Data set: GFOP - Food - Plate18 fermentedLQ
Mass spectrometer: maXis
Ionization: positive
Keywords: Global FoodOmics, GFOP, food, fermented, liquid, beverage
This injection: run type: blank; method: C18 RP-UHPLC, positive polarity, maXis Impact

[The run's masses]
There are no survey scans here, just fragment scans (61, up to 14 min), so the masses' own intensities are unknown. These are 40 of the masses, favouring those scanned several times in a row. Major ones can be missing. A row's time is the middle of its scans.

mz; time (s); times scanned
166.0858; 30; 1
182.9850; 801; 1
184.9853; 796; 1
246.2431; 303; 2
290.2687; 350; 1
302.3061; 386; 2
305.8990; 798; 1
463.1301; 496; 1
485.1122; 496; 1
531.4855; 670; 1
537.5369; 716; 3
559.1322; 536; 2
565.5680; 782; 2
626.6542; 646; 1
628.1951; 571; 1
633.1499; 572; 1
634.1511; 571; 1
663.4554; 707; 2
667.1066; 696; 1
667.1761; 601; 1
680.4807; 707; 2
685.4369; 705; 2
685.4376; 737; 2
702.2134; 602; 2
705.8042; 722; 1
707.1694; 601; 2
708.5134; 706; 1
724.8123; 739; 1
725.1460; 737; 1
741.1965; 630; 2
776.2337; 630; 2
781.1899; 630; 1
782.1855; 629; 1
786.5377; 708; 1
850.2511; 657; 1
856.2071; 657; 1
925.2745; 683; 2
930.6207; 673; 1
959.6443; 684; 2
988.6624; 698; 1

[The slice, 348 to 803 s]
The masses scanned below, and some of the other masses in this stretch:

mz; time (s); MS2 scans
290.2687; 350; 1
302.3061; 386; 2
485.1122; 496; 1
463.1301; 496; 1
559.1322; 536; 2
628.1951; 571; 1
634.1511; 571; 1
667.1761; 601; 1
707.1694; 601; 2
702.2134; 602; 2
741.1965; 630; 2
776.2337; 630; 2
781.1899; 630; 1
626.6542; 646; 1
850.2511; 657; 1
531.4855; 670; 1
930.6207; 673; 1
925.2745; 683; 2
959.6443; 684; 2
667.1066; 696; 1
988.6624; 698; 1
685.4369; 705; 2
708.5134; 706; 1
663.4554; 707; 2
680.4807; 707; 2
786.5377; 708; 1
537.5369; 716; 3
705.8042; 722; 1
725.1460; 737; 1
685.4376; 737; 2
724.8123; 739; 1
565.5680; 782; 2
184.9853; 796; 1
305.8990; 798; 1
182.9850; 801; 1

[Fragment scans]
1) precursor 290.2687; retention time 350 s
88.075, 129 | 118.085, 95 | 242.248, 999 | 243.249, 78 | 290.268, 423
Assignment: Likely formula C16H35NO3 ([M+H]+, ion C16H36NO3+). Likely class: Organonitrogen compounds.
Peak formulas, by exact mass: 88.075 = C4H10NO+; 242.248 = C15H32NO+; 290.268 = precursor
Candidates for C16H35NO3 [M+H]+, with the chance of each: N,N-bis(2-hydroxyethyl)dodecan-1-amine oxide, CCCCCCCCCCCC[N+]([O-])(CCO)CCO: 46%; none of these: 54%

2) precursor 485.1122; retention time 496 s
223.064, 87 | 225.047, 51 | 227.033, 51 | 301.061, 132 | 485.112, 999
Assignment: Likely siloxane background ion. This scan alone may not settle the call.

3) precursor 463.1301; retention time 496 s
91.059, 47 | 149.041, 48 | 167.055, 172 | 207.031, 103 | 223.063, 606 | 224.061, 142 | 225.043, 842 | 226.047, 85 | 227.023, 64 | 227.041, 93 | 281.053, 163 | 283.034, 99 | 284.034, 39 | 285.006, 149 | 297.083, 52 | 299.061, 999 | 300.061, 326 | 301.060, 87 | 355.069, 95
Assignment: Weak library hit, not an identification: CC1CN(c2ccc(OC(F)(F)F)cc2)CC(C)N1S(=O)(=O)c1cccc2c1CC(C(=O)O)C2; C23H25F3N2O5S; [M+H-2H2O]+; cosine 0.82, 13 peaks. No formula scored well.

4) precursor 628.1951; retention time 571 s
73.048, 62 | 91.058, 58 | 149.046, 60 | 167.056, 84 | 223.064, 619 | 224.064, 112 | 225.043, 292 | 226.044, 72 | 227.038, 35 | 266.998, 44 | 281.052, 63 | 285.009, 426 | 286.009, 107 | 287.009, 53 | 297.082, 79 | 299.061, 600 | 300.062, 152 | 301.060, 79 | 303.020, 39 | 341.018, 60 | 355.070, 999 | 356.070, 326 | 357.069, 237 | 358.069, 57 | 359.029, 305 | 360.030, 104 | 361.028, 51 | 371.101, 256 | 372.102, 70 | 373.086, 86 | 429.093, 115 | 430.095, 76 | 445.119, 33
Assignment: Likely siloxane background ion.

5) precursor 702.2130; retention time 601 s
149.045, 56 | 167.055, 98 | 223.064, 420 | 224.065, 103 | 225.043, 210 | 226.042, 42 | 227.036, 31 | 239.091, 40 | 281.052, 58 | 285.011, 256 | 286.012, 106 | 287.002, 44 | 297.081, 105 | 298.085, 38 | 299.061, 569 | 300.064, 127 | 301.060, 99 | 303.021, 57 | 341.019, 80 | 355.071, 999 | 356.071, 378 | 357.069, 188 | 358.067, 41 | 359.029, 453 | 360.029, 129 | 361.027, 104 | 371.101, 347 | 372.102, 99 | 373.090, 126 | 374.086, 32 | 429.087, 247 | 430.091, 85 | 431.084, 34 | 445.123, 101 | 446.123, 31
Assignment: Likely siloxane background ion.

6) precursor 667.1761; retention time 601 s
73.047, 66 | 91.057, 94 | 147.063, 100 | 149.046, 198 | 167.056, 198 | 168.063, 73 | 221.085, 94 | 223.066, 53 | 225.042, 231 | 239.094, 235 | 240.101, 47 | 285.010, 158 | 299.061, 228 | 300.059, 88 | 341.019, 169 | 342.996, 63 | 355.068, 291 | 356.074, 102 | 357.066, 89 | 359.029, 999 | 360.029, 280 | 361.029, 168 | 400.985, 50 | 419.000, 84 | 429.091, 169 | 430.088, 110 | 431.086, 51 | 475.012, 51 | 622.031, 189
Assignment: Likely siloxane background ion.

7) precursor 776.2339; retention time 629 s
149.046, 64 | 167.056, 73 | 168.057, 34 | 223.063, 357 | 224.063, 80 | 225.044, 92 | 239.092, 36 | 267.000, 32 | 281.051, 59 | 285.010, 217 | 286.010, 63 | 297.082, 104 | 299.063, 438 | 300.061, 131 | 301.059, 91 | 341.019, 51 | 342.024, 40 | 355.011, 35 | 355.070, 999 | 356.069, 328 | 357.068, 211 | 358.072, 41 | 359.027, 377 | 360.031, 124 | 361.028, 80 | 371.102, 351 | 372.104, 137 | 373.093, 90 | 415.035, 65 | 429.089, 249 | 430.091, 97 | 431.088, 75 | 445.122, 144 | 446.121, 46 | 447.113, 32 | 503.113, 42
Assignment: Likely siloxane background ion.

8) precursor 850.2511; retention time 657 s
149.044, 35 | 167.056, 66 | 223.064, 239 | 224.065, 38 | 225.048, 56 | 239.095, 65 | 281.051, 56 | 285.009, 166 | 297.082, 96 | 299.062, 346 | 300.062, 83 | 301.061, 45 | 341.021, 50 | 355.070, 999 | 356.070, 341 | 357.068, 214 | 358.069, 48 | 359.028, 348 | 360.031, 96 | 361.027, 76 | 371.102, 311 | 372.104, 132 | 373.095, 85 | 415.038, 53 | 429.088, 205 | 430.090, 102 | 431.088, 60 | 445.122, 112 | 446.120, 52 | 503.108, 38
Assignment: Likely siloxane background ion.

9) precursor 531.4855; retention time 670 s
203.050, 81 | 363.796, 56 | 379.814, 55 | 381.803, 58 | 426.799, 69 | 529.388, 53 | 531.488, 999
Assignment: The ion is C32H64N2NaO2+. This ion alone may not settle the call.

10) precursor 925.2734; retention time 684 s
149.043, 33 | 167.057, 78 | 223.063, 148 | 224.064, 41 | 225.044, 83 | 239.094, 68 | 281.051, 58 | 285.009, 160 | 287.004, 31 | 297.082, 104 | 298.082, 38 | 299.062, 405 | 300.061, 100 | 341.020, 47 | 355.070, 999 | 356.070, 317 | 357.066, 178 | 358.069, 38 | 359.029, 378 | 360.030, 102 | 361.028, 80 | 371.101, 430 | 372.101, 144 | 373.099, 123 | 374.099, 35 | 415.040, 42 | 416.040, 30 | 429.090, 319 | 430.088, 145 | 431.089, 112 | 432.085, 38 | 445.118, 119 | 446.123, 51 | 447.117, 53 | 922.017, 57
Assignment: Likely siloxane background ion.

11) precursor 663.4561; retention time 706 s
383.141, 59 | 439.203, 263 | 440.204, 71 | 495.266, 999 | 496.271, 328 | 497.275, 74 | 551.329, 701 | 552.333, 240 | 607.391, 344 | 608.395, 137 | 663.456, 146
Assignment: Putatively Tris(2,4-di-tert-butylphenyl)phosphate (C42H63O4P, [M+H]+): CC(C)(C)c1ccc(OP(=O)(Oc2ccc(C(C)(C)C)cc2C(C)(C)C)Oc2ccc(C(C)(C)C)cc2C(C)(C)C)c(C(C)(C)C)c1. Belongs to Organic acids and derivatives / Organic phosphoric acids and derivatives.
Peak formulas, by exact mass: 383.141 = C22H24O4P+; 439.203 = C26H32O4P+; 495.266 = C30H40O4P+; 551.329 = C34H48O4P+; 607.391 = C38H56O4P+; 663.456 = precursor

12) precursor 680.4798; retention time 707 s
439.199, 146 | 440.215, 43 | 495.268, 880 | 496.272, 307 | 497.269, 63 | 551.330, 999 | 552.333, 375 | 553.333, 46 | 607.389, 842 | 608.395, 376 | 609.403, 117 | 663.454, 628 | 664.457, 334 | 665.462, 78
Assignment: Comes out with scan 11, and the two masses fit one molecule, C42H63O4P, as [M+H]+ there and [M+NH4]+ here. [M+NH4]+ of C42H63O4P, probably Tris(2,4-di-tert-butylphenyl)phosphate, CC(C)(C)c1ccc(OP(=O)(Oc2ccc(C(C)(C)C)cc2C(C)(C)C)Oc2ccc(C(C)(C)C)cc2C(C)(C)C)c(C(C)(C)C)c1. Likely class: Organic phosphoric acids and derivatives.
Peak formulas, by exact mass: 495.268 = C30H40O4P+; 551.330 = C34H48O4P+; 607.389 = C38H56O4P+; 609.403 = C38H58O4P+; 663.454 = C42H64O4P+
Candidates for C42H63O4P [M+NH4]+, with the chance of each: Tris(2,4-di-tert-butylphenyl)phosphate, CC(C)(C)c1ccc(OP(=O)(Oc2ccc(C(C)(C)C)cc2C(C)(C)C)Oc2ccc(C(C)(C)C)cc2C(C)(C)C)c(C(C)(C)C)c1: 83%; none of these: 17%

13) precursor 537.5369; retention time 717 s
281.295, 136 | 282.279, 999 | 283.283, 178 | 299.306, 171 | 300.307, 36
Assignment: Tentatively N-[2-(hexadecanoylamino)ethyl]hexadecanamide, CCCCCCCCCCCCCCCC(=O)NCCNC(=O)CCCCCCCCCCCCCCC or a related isomer (C34H68N2O2, [M+H]+). Likely class: Fatty Acyls.
Peak formulas, by exact mass: 281.295 = C18H37N2+; 282.279 = C18H36NO+; 299.306 = C18H39N2O+

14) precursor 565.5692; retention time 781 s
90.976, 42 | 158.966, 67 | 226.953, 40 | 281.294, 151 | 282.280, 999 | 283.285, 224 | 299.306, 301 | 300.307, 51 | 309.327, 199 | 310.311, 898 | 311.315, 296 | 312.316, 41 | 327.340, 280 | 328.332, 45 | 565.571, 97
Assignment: Likely N-[2-(hexadecanoylamino)ethyl]octadecanamide, CCCCCCCCCCCCCCCCCC(=O)NCCNC(=O)CCCCCCCCCCCCCCC or a close isomer (C36H72N2O2, [M+H]+). Likely class: Fatty Acyls.
Peak formulas, by exact mass: 281.294 = C18H37N2+; 282.280 = C18H36NO+; 299.306 = C18H39N2O+; 309.327 = C20H41N2+; 310.311 = C20H40NO+; 565.571 = precursor

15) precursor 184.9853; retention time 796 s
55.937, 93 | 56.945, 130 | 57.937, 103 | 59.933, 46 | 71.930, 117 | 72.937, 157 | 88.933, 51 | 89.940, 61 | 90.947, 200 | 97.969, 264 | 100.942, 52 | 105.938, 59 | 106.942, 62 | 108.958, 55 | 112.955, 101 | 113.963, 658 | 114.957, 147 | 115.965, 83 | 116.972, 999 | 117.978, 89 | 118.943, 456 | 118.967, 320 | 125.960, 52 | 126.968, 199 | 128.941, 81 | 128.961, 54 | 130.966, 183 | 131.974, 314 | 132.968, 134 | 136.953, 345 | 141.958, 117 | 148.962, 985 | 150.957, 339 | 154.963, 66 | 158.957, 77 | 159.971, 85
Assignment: Likely inorganic or metal-containing ion.

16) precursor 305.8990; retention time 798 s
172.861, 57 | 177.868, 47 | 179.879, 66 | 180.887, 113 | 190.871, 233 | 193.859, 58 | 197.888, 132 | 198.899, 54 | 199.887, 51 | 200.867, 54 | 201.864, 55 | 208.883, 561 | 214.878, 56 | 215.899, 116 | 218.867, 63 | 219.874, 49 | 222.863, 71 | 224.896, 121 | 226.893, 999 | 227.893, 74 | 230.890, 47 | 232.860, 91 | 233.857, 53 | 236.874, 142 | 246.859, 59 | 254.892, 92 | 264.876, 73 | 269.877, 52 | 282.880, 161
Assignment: Likely inorganic or metal-containing ion.

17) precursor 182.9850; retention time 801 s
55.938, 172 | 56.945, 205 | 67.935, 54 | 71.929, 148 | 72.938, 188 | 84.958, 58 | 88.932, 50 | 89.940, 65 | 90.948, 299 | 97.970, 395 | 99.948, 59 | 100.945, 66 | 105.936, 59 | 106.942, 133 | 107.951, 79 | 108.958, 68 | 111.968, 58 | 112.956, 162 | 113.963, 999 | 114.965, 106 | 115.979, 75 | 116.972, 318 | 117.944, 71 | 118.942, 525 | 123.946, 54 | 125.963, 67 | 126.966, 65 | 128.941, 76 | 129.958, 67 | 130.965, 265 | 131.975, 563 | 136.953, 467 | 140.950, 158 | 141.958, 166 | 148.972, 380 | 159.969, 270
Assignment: Likely inorganic or metal-containing ion.

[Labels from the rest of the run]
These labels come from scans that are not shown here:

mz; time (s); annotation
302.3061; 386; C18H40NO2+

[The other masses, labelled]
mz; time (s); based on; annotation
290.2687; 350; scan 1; probably C16H35NO3 [M+H]+
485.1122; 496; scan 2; probably a siloxane background ion
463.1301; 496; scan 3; no label
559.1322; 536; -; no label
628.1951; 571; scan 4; probably a siloxane background ion
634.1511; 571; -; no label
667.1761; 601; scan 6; probably a siloxane background ion
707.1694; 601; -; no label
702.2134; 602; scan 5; probably a siloxane background ion
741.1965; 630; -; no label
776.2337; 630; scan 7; probably a siloxane background ion
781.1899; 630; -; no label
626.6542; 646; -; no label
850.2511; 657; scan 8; probably a siloxane background ion
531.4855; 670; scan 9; probably C32H64N2NaO2+
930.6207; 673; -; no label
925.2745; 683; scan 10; probably a siloxane background ion
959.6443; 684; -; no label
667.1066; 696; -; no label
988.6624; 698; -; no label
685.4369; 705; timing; probably [M+Na]+ of the molecule that gives 663.4554 (putatively Tris(2,4-di-tert-butylphenyl)phosphate), usually a lab contaminant
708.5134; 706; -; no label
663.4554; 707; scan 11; putatively Tris(2,4-di-tert-butylphenyl)phosphate, C42H63O4P [M+H]+, usually a lab contaminant
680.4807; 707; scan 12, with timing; probably [M+NH4]+ of the molecule that gives 663.4554 (putatively Tris(2,4-di-tert-butylphenyl)phosphate), usually a lab contaminant
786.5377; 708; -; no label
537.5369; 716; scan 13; tentatively N-[2-(hexadecanoylamino)ethyl]hexadecanamide or an isomer, C34H68N2O2 [M+H]+, usually a lab contaminant
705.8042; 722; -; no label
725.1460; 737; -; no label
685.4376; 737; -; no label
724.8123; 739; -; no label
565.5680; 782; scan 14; likely N-[2-(hexadecanoylamino)ethyl]octadecanamide or an isomer, C36H72N2O2 [M+H]+, usually a lab contaminant
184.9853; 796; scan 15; probably an inorganic or metal-containing ion
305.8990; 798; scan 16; probably an inorganic or metal-containing ion
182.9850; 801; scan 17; probably an inorganic or metal-containing ion

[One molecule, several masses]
- At 707 s, 3 masses probably come from one molecule, putatively Tris(2,4-di-tert-butylphenyl)phosphate (C42H63O4P), usually a lab contaminant: 663.4554 [M+H]+, 685.4369 [M+Na]+ and 680.4807 [M+NH4]+.